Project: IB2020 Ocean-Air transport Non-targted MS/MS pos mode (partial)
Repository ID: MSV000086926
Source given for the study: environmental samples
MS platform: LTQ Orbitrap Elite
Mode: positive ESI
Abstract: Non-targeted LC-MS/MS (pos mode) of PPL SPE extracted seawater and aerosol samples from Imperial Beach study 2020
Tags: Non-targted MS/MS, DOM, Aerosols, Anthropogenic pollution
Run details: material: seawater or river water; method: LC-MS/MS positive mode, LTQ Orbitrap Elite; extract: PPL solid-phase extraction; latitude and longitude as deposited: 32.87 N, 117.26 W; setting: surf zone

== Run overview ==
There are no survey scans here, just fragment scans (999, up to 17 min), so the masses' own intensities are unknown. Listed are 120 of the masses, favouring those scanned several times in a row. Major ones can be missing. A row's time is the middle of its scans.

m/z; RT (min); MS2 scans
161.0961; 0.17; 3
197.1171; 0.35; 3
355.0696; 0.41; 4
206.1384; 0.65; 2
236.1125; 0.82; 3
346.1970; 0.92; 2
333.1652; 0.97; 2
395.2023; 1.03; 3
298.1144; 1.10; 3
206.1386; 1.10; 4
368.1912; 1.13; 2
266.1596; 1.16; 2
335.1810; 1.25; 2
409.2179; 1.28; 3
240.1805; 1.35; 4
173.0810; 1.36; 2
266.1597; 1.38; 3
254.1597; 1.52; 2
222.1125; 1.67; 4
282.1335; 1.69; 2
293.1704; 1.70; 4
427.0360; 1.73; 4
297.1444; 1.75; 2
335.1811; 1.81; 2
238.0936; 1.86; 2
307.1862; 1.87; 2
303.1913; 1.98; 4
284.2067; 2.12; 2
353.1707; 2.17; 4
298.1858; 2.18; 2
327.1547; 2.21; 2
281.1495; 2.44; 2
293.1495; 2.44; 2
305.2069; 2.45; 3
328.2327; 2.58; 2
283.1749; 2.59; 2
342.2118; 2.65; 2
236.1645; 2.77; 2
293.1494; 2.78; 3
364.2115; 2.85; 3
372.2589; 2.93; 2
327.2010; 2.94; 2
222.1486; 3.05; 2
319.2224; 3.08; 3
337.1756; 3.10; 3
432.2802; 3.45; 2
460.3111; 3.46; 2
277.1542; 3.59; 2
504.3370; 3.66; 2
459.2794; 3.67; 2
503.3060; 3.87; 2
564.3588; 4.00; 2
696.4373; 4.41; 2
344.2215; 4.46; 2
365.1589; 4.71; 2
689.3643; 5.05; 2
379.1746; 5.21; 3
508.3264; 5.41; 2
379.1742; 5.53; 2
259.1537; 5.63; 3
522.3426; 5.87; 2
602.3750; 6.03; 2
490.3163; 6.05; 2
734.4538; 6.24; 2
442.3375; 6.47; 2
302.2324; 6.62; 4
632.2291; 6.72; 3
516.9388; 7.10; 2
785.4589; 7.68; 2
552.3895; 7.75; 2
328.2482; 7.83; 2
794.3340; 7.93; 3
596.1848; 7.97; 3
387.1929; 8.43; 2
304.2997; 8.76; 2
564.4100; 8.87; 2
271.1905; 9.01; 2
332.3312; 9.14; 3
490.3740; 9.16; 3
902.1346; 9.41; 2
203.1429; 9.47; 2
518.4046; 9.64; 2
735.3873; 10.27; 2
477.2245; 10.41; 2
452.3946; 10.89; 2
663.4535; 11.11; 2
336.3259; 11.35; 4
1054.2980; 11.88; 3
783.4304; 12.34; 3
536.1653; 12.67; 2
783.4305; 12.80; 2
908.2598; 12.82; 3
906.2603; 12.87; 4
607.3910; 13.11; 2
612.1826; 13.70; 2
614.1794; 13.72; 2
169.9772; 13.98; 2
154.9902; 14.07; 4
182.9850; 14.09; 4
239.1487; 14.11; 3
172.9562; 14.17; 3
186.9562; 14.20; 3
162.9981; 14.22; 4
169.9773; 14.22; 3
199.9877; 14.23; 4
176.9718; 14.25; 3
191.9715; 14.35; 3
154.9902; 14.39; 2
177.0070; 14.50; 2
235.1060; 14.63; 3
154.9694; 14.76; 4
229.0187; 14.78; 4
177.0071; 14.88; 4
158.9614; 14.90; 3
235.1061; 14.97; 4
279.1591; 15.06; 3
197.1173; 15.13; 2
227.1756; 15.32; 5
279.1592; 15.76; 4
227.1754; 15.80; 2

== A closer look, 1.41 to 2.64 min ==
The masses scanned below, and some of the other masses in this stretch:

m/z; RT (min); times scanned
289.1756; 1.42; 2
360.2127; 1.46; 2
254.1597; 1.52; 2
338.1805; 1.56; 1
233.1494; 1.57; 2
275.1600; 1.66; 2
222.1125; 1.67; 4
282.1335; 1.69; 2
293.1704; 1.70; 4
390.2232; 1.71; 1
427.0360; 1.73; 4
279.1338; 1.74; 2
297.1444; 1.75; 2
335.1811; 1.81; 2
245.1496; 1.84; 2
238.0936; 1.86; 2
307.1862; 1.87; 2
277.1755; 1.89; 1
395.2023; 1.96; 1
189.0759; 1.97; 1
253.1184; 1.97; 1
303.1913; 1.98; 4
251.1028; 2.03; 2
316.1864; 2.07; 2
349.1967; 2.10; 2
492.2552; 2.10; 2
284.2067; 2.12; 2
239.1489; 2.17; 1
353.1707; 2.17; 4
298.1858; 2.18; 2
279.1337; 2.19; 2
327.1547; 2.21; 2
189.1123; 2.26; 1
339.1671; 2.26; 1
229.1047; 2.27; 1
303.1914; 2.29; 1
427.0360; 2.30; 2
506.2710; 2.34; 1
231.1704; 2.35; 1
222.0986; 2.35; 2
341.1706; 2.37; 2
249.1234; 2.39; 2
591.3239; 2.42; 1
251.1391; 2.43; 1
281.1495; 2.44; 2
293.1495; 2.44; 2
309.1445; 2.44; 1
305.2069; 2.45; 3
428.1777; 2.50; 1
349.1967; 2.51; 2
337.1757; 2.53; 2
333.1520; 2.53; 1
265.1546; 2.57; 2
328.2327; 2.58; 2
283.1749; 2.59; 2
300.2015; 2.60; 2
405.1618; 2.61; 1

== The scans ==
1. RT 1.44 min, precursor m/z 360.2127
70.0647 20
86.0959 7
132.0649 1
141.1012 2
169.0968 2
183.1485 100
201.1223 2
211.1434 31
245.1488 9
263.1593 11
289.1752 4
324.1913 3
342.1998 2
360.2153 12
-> Ion C16H30N3O6+, likely [M+H]+ of C16H29N3O6; structure open. Likely class: Carboxylic acids and derivatives.
Peak assignments:
m/z 70.0647 C4H8N+
m/z 86.0959 C5H12N+
m/z 183.1485 C10H19N2O+
m/z 211.1434 C11H19N2O2+
m/z 245.1488 C11H21N2O4+
m/z 263.1593 C11H23N2O5+
m/z 289.1752 C13H25N2O5+
m/z 360.2153 C16H30N3O6+ precursor

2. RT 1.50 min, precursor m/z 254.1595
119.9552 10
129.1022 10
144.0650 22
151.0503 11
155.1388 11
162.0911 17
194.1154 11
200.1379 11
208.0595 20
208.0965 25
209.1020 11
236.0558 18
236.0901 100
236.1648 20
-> Ion formula C10H24NO6+; adduct and structure open. This scan alone may not settle the call.

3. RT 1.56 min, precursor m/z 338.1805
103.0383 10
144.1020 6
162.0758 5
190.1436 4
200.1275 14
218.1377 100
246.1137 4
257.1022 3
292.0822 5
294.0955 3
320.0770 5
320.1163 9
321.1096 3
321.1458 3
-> Ion C14H28NO8+, likely [M+H]+ of C14H27NO8; structure open. This scan alone may not settle the call.
Peak assignments:
m/z 103.0383 C4H7O3+
m/z 144.1020 C7H14NO2+
m/z 162.0758 C6H12NO4+
m/z 200.1275 C10H18NO3+
m/z 218.1377 C10H20NO4+

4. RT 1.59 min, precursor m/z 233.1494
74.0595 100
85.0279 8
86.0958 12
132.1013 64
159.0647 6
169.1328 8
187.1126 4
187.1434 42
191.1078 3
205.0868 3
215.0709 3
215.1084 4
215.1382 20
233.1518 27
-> Ion C10H21N2O4+, likely [M+H]+ of C10H20N2O4; structure open.
Peak assignments:
m/z 74.0595 C3H8NO+
m/z 85.0279 C4H5O2+
m/z 86.0958 C5H12N+
m/z 132.1013 C6H14NO2+
m/z 159.0647 C7H11O4+
m/z 169.1328 C9H17N2O+
m/z 187.1434 C9H19N2O2+
m/z 215.1382 C10H19N2O3+

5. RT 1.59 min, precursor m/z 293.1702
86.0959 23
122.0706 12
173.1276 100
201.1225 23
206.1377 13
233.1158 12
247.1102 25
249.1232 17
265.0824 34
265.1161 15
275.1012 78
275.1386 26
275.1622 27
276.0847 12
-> Ion formula C12H25N2O6+; adduct and structure open. This scan alone may not settle the call.

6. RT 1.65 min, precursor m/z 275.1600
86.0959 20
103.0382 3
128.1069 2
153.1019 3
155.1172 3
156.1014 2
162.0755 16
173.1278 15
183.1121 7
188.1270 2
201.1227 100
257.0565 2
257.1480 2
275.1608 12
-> Ion formula C12H23N2O5+; adduct and structure open. Likely class: Carboxylic acids and derivatives.
Peak assignments:
m/z 86.0959 C5H12N+
m/z 162.0755 C6H12NO4+
m/z 173.1278 C8H17N2O2+
m/z 183.1121 C9H15N2O2+
m/z 201.1227 C9H17N2O3+
m/z 275.1608 C12H23N2O5+ precursor

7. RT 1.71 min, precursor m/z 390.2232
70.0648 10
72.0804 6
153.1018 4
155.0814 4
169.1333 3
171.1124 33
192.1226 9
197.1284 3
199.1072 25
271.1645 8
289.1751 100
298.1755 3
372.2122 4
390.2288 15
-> Ion C17H32N3O7+, likely [M+H]+ of C17H31N3O7; structure open.
Peak assignments:
m/z 70.0648 C4H8N+
m/z 72.0804 C4H10N+
m/z 153.1018 C8H13N2O+
m/z 171.1124 C8H15N2O2+
m/z 192.1226 C8H18NO4+
m/z 199.1072 C9H15N2O3+
m/z 271.1645 C13H23N2O4+
m/z 289.1751 C13H25N2O5+
m/z 372.2122 C17H30N3O6+
Structure candidates for C17H31N3O7 [M+H]+, most likely first:
CC(C)C(NC(=O)C1CCCN1C(=O)C(N)C(C)O)C(=O)OCC(O)CO (in silico) (20%)
other (80%)

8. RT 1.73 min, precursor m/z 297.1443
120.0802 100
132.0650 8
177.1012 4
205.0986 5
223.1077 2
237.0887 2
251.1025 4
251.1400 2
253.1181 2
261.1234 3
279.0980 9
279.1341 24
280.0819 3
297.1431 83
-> Ion C14H21N2O5+, likely [M+H]+ of C14H20N2O5; structure open.
Peak assignments:
m/z 120.0802 C8H10N+
m/z 132.0650 C5H10NO3+
m/z 297.1431 C14H21N2O5+ precursor
Structure candidates for C14H20N2O5 [M+H]+, most likely first:
NC(Cc1ccccc1)C(=O)NCC(=O)OCC(O)CO (in silico) (22%)
other (78%)

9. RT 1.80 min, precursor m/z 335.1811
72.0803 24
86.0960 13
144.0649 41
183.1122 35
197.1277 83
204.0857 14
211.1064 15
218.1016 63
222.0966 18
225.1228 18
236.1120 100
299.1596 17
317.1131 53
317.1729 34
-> Ion C14H27N2O7+, likely [M+H]+ of C14H26N2O7; structure open. Likely class: Carboxylic acids and derivatives.
Peak assignments:
m/z 72.0803 C4H10N+
m/z 86.0960 C5H12N+
m/z 144.0649 C6H10NO3+
m/z 183.1122 C9H15N2O2+
m/z 197.1277 C10H17N2O2+
m/z 204.0857 C8H14NO5+
m/z 218.1016 C9H16NO5+
m/z 222.0966 C8H16NO6+
m/z 225.1228 C11H17N2O3+
m/z 236.1120 C9H18NO6+
m/z 299.1596 C14H23N2O5+

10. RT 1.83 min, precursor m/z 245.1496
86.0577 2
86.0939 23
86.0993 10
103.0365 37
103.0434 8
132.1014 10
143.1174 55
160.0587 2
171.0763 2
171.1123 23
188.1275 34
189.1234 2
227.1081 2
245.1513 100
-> Low-mass fragments fit 171.1123 C8H15N2O2+, 143.1174 C7H15N2O+, 132.1014 C6H14NO2+. Formula: undetermined. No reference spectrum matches.

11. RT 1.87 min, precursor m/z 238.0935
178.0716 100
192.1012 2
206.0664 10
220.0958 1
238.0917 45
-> Best ion formula, uncertain: C9H12N5O3+.
Peak assignments:
m/z 178.0716 C7H8N5O+
m/z 206.0664 C8H8N5O2+
m/z 238.0917 C9H12N5O3+ precursor
Structure candidates for C9H11N5O3 [M+H]+, most likely first:
COC(=O)C(C)Nc1nc2nc[nH]c2c(=O)[nH]1 (in silico) (14%)
other (86%)

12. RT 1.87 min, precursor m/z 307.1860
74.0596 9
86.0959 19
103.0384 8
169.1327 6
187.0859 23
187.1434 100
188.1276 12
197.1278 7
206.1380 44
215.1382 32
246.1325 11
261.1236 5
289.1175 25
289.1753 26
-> Ion C13H27N2O6+, likely [M+H]+ of C13H26N2O6; structure open.
Peak assignments:
m/z 74.0596 C3H8NO+
m/z 86.0959 C5H12N+
m/z 103.0384 C4H7O3+
m/z 169.1327 C9H17N2O+
m/z 187.1434 C9H19N2O2+
m/z 188.1276 C9H18NO3+
m/z 197.1278 C10H17N2O2+
m/z 206.1380 C9H20NO4+
m/z 215.1382 C10H19N2O3+
m/z 246.1325 C11H20NO5+
m/z 289.1753 C13H25N2O5+

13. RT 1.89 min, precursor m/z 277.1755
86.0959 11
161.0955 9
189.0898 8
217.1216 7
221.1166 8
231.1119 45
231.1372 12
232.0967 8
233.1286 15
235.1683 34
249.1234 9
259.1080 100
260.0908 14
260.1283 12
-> Best ion formula, uncertain: C12H25N2O5+. Another ion of the same compound would help confirm this.

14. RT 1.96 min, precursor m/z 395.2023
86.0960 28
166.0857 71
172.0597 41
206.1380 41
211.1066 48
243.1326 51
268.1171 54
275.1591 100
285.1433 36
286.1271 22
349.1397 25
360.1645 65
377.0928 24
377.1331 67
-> Ion C16H31N2O9+, likely [M+H]+ of C16H30N2O9; structure open.
Peak assignments:
m/z 86.0960 C5H12N+
m/z 166.0857 C9H12NO2+
m/z 172.0597 C7H10NO4+
m/z 206.1380 C9H20NO4+
m/z 211.1066 C10H15N2O3+
m/z 243.1326 C11H19N2O4+
m/z 268.1171 C13H18NO5+
m/z 275.1591 C12H23N2O5+
m/z 285.1433 C13H21N2O5+
m/z 286.1271 C13H20NO6+
m/z 360.1645 C16H26NO8+
Structure candidates for C16H30N2O9 [M+H]+, most likely first:
CC(C)CC(NC(=O)C(N)CC(=O)OCC(O)CO)C(=O)OCC(O)CO (in silico) (10%)
other (90%)

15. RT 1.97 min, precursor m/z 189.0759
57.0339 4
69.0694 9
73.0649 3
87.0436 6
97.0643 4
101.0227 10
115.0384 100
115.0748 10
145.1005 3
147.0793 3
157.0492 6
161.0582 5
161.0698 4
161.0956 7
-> Candidate ion formulas, none certain: C8H13O5+ 0.79. The first would be C8H12O5 as [M+H]+. If C8H13O5+: assigned product ions: 157.0492 C7H9O4+, 115.0748 C6H11O2+, 115.0384 C5H7O3+, 101.0227 C4H5O3+, 97.0643 C6H9O+, 87.0436 C4H7O2+, 69.0694 C5H9+, 57.0339 C3H5O+. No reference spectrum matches.

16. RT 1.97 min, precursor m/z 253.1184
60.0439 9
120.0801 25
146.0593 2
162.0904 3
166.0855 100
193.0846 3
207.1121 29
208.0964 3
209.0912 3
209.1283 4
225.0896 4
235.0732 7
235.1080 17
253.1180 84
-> [M+H]+ of C12H16N2O4; a weak lead is Ser-phe, NC(CO)C(=O)NC(Cc1ccccc1)C(=O)O or something close to it.
Peak assignments:
m/z 60.0439 C2H6NO+
m/z 120.0801 C8H10N+
m/z 166.0855 C9H12NO2+
m/z 207.1121 C11H15N2O2+
m/z 253.1180 C12H17N2O4+ precursor

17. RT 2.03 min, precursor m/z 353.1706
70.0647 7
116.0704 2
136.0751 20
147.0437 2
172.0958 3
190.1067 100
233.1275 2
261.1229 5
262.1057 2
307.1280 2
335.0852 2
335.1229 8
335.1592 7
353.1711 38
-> Ion C17H25N2O6+, likely [M+H]+ of C17H24N2O6; structure open.
Peak assignments:
m/z 70.0647 C4H8N+
m/z 136.0751 C8H10NO+
m/z 190.1067 C8H16NO4+
m/z 261.1229 C14H17N2O3+
m/z 335.1592 C17H23N2O5+
m/z 353.1711 C17H25N2O6+ precursor
Structure candidates for C17H24N2O6 [M+H]+, most likely first:
NC(Cc1ccc(O)cc1)C(=O)N1CCCC1C(=O)OCC(O)CO (in silico) (22%)
other (78%)

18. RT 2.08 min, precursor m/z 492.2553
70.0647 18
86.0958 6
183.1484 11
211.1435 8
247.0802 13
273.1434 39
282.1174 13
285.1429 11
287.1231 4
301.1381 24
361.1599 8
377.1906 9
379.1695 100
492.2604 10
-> Ion C21H38N3O10+, likely [M+H]+ of C21H37N3O10; structure open.
Peak assignments:
m/z 70.0647 C4H8N+
m/z 86.0958 C5H12N+
m/z 183.1484 C10H19N2O+
m/z 211.1435 C11H19N2O2+
m/z 247.0802 C10H15O7+
m/z 273.1434 C12H21N2O5+
m/z 282.1174 C10H20NO8+
m/z 285.1429 C13H21N2O5+
m/z 287.1231 C12H19N2O6+
m/z 301.1381 C13H21N2O6+
m/z 361.1599 C15H25N2O8+
m/z 377.1906 C16H29N2O8+
m/z 379.1695 C15H27N2O9+

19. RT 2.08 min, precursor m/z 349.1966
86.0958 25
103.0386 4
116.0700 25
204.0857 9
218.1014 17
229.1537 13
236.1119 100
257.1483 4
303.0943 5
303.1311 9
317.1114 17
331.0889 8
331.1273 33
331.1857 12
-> Best ion formula, uncertain: C15H29N2O7+.
Peak assignments:
m/z 86.0958 C5H12N+
m/z 103.0386 C4H7O3+
m/z 116.0700 C5H10NO2+
m/z 204.0857 C8H14NO5+
m/z 218.1014 C9H16NO5+
m/z 229.1537 C11H21N2O3+
m/z 236.1119 C9H18NO6+
m/z 257.1483 C12H21N2O4+
m/z 331.1857 C15H27N2O6+

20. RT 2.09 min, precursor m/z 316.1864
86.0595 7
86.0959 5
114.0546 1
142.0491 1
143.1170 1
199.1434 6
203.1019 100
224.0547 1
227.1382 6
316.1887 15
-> Ion C14H26N3O5+, likely [M+H]+ of C14H25N3O5; structure open.
Peak assignments:
m/z 86.0595 C4H8NO+
m/z 86.0959 C5H12N+
m/z 199.1434 C10H19N2O2+
m/z 203.1019 C8H15N2O4+
m/z 227.1382 C11H19N2O3+
m/z 316.1887 C14H26N3O5+ precursor

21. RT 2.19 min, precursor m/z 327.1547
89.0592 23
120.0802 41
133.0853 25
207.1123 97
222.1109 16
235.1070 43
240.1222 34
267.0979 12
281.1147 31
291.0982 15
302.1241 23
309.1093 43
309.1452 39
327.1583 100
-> Low-mass fragments fit 133.0853 C6H13O3+, 120.0802 C8H10N+, 89.0592 C4H9O2+. Formula: undetermined. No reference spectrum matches.

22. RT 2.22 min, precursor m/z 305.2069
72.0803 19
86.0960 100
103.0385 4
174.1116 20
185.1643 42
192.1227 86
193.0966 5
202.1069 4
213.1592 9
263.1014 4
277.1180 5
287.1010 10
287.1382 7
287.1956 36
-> Ion C14H29N2O5+, likely [M+H]+ of C14H28N2O5; structure open. Likely class: Carboxylic acids and derivatives.
Peak assignments:
m/z 72.0803 C4H10N+
m/z 86.0960 C5H12N+
m/z 103.0385 C4H7O3+
m/z 174.1116 C8H16NO3+
m/z 185.1643 C10H21N2O+
m/z 192.1227 C8H18NO4+
m/z 213.1592 C11H21N2O2+
m/z 287.1956 C14H27N2O4+
Structure candidates for C14H28N2O5 [M+H]+, most likely first:
CCC(C)C(N)C(=O)NC(C(=O)OCC(O)CO)C(C)C (in silico) (11%)
other (89%)

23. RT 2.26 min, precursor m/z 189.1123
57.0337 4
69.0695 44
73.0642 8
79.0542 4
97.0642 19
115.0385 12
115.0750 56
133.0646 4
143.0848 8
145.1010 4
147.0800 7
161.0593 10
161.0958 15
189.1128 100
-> Ion formula C9H17O4+; adduct and structure open.
Peak assignments:
m/z 57.0337 C3H5O+
m/z 69.0695 C5H9+
m/z 73.0642 C4H9O+
m/z 79.0542 C6H7+
m/z 97.0642 C6H9O+
m/z 115.0385 C5H7O3+
m/z 115.0750 C6H11O2+
m/z 189.1128 C9H17O4+ precursor

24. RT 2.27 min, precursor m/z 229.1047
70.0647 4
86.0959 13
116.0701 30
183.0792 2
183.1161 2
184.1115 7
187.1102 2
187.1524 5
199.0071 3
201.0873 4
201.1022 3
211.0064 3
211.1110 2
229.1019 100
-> Low-mass fragments fit 86.0959 C5H12N+, 70.0647 C4H8N+. Formula: undetermined. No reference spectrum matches.

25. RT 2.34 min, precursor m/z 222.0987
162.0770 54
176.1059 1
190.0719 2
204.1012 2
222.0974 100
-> Ion C9H12N5O2+, likely [M+H]+ of C9H11N5O2; structure open.
Peak assignments:
m/z 162.0770 C7H8N5+
m/z 222.0974 C9H12N5O2+ precursor

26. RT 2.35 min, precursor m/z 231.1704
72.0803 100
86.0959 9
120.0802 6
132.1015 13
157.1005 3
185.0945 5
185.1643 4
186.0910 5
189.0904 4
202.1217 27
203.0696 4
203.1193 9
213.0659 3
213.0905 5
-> Ion C11H23N2O3+, likely [M+H]+ of C11H22N2O3; structure open.
Peak assignments:
m/z 72.0803 C4H10N+
m/z 86.0959 C5H12N+
m/z 120.0802 C8H10N+
m/z 132.1015 C6H14NO2+
Structure candidates for C11H22N2O3 [M+H]+, most likely first:
Valylleucine, CC(C)CC(NC(=O)C(N)C(C)C)C(=O)O (43%)
ValylIsoleucine, CCC(C)C(NC(=O)C(N)C(C)C)C(=O)O (3%)
other (54%)

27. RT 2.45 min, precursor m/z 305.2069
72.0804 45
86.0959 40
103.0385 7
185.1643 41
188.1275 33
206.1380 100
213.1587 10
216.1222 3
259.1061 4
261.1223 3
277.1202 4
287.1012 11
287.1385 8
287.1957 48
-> Ion C14H29N2O5+, likely [M+H]+ of C14H28N2O5; structure open.
Peak assignments:
m/z 72.0804 C4H10N+
m/z 86.0959 C5H12N+
m/z 103.0385 C4H7O3+
m/z 185.1643 C10H21N2O+
m/z 188.1275 C9H18NO3+
m/z 206.1380 C9H20NO4+
m/z 213.1587 C11H21N2O2+
m/z 287.1957 C14H27N2O4+

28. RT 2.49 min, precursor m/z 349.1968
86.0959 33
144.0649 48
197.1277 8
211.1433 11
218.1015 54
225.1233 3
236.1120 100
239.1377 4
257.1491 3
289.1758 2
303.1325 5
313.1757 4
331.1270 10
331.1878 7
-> Best ion formula, uncertain: C15H29N2O7+.
Peak assignments:
m/z 86.0959 C5H12N+
m/z 144.0649 C6H10NO3+
m/z 197.1277 C10H17N2O2+
m/z 211.1433 C11H19N2O2+
m/z 218.1015 C9H16NO5+
m/z 236.1120 C9H18NO6+
m/z 239.1377 C12H19N2O3+

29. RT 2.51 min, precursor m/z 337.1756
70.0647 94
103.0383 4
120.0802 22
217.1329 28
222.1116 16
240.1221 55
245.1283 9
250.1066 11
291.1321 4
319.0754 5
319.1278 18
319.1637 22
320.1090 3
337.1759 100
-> Ion C17H25N2O5+, likely [M+H]+ of C17H24N2O5; structure open.
Peak assignments:
m/z 70.0647 C4H8N+
m/z 103.0383 C4H7O3+
m/z 120.0802 C8H10N+
m/z 217.1329 C13H17N2O+
m/z 222.1116 C12H16NO3+
m/z 240.1221 C12H18NO4+
m/z 245.1283 C14H17N2O2+
m/z 250.1066 C13H16NO4+
m/z 291.1321 C15H19N2O4+
m/z 319.1637 C17H23N2O4+
m/z 337.1759 C17H25N2O5+ precursor
Structure candidates for C17H24N2O5 [M+H]+, most likely first:
O=C(NC(Cc1ccccc1)C(=O)OCC(O)CO)C1CCCN1 (in silico) (20%)
other (80%)

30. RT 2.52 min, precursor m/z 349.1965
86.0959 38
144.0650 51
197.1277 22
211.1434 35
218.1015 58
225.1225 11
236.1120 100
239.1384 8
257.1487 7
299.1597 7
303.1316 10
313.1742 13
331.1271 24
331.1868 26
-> Best ion formula, uncertain: C15H29N2O7+.
Peak assignments:
m/z 86.0959 C5H12N+
m/z 144.0650 C6H10NO3+
m/z 197.1277 C10H17N2O2+
m/z 211.1434 C11H19N2O2+
m/z 218.1015 C9H16NO5+
m/z 236.1120 C9H18NO6+
m/z 239.1384 C12H19N2O3+
m/z 257.1487 C12H21N2O4+
m/z 299.1597 C14H23N2O5+
m/z 313.1742 C15H25N2O5+

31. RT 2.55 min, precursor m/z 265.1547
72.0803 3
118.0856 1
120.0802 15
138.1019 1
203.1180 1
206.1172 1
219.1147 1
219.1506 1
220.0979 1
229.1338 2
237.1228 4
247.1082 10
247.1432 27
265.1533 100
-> Ion formula C14H21N2O3+; adduct and structure open.
Peak assignments:
m/z 72.0803 C4H10N+
m/z 120.0802 C8H10N+
m/z 237.1228 C12H17N2O3+
m/z 247.1432 C14H19N2O2+
m/z 265.1533 C14H21N2O3+ precursor

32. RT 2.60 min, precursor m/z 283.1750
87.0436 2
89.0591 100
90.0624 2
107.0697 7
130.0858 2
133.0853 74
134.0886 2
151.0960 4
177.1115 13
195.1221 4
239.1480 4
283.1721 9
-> C12H26O7, seen as [M+H]+. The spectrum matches Hexaethylene glycol, OCCOCCOCCOCCOCCOCCO (MSI level 2).
Peak assignments:
m/z 87.0436 C4H7O2+
m/z 89.0591 C4H9O2+
m/z 133.0853 C6H13O3+
m/z 151.0960 C6H15O4+
m/z 177.1115 C8H17O4+
m/z 195.1221 C8H19O5+
m/z 239.1480 C10H23O6+
m/z 283.1721 C12H27O7+ precursor

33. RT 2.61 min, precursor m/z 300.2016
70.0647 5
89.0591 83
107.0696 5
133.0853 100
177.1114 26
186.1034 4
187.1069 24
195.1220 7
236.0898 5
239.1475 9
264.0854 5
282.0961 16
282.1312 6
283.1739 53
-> Comes out with scan 32, and together they fit one molecule, C12H26O7, as [M+H]+ there and [M+NH4]+ here. Best structure, with high confidence: Hexaethylene glycol, OCCOCCOCCOCCOCCOCCO (C12H26O7, [M+NH4]+).
Peak assignments:
m/z 89.0591 C4H9O2+
m/z 107.0696 C4H11O3+
m/z 133.0853 C6H13O3+
m/z 195.1220 C8H19O5+
m/z 239.1475 C10H23O6+
m/z 283.1739 C12H27O7+
Structure candidates for C12H26O7 [M+NH4]+, most likely first:
Hexaethylene glycol, OCCOCCOCCOCCOCCOCCO (92%)
other (8%)

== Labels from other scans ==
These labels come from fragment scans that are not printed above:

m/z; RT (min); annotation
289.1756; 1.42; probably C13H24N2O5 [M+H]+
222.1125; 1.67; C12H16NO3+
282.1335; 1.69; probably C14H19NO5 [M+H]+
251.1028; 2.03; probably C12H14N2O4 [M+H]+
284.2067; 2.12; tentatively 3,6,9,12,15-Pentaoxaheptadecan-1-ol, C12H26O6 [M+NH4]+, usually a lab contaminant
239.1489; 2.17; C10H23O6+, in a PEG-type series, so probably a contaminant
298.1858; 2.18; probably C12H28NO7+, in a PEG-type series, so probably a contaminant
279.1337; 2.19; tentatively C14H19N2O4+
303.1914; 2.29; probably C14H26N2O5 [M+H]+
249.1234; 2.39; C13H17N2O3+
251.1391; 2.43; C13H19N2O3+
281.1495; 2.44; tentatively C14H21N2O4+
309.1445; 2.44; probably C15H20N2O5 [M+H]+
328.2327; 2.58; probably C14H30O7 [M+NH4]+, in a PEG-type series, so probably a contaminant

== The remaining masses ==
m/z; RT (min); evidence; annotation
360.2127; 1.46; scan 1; probably C16H29N3O6 [M+H]+
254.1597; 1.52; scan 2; probably C10H24NO6+
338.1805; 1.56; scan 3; probably C14H27NO8 [M+H]+
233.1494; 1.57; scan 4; probably C10H20N2O4 [M+H]+
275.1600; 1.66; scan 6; C12H23N2O5+
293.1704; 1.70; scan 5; probably C12H25N2O6+
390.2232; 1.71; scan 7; probably C17H31N3O7 [M+H]+
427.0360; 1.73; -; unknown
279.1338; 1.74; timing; probably [M+H-H2O]+ of the molecule that gives 297.1444 (C14H20N2O5)
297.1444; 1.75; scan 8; probably C14H20N2O5 [M+H]+
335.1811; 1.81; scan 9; probably C14H26N2O7 [M+H]+
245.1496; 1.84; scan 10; unknown
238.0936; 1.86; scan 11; tentatively C9H12N5O3+
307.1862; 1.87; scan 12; probably C13H26N2O6 [M+H]+
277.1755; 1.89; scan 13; tentatively C12H25N2O5+
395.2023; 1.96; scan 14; probably C16H30N2O9 [M+H]+
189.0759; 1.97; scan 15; unknown
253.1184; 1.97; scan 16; tentatively Ser-phe or an isomer, C12H16N2O4 [M+H]+
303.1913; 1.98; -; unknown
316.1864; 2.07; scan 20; probably C14H25N3O5 [M+H]+
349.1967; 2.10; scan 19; tentatively C15H29N2O7+
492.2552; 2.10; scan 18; probably C21H37N3O10 [M+H]+
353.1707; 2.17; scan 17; probably C17H24N2O6 [M+H]+
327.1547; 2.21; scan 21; unknown
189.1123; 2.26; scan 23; C9H17O4+
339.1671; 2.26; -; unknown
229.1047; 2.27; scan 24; unknown
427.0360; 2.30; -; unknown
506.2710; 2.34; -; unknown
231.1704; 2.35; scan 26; probably C11H22N2O3 [M+H]+
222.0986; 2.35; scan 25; probably C9H11N5O2 [M+H]+
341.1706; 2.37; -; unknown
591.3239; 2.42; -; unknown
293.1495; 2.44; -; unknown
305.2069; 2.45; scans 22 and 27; probably C14H28N2O5 [M+H]+
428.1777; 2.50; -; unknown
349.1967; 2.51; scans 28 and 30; tentatively C15H29N2O7+
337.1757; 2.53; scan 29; probably C17H24N2O5 [M+H]+
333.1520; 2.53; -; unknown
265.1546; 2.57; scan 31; C14H21N2O3+
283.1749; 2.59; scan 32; putatively Hexaethylene glycol, C12H26O7 [M+H]+, usually a lab contaminant
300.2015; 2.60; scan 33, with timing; probably [M+NH4]+ of the molecule that gives 283.1749 (putatively Hexaethylene glycol), usually a lab contaminant
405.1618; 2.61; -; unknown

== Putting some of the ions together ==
- At 1.75 min, 2 masses probably come from one molecule, C14H20N2O5: 297.1444 [M+H]+ and 279.1338 [M+H-H2O]+.
- At 2.59 min, 2 masses probably come from one molecule, putatively Hexaethylene glycol (C12H26O7), usually a lab contaminant: 283.1749 [M+H]+ and 300.2015 [M+NH4]+.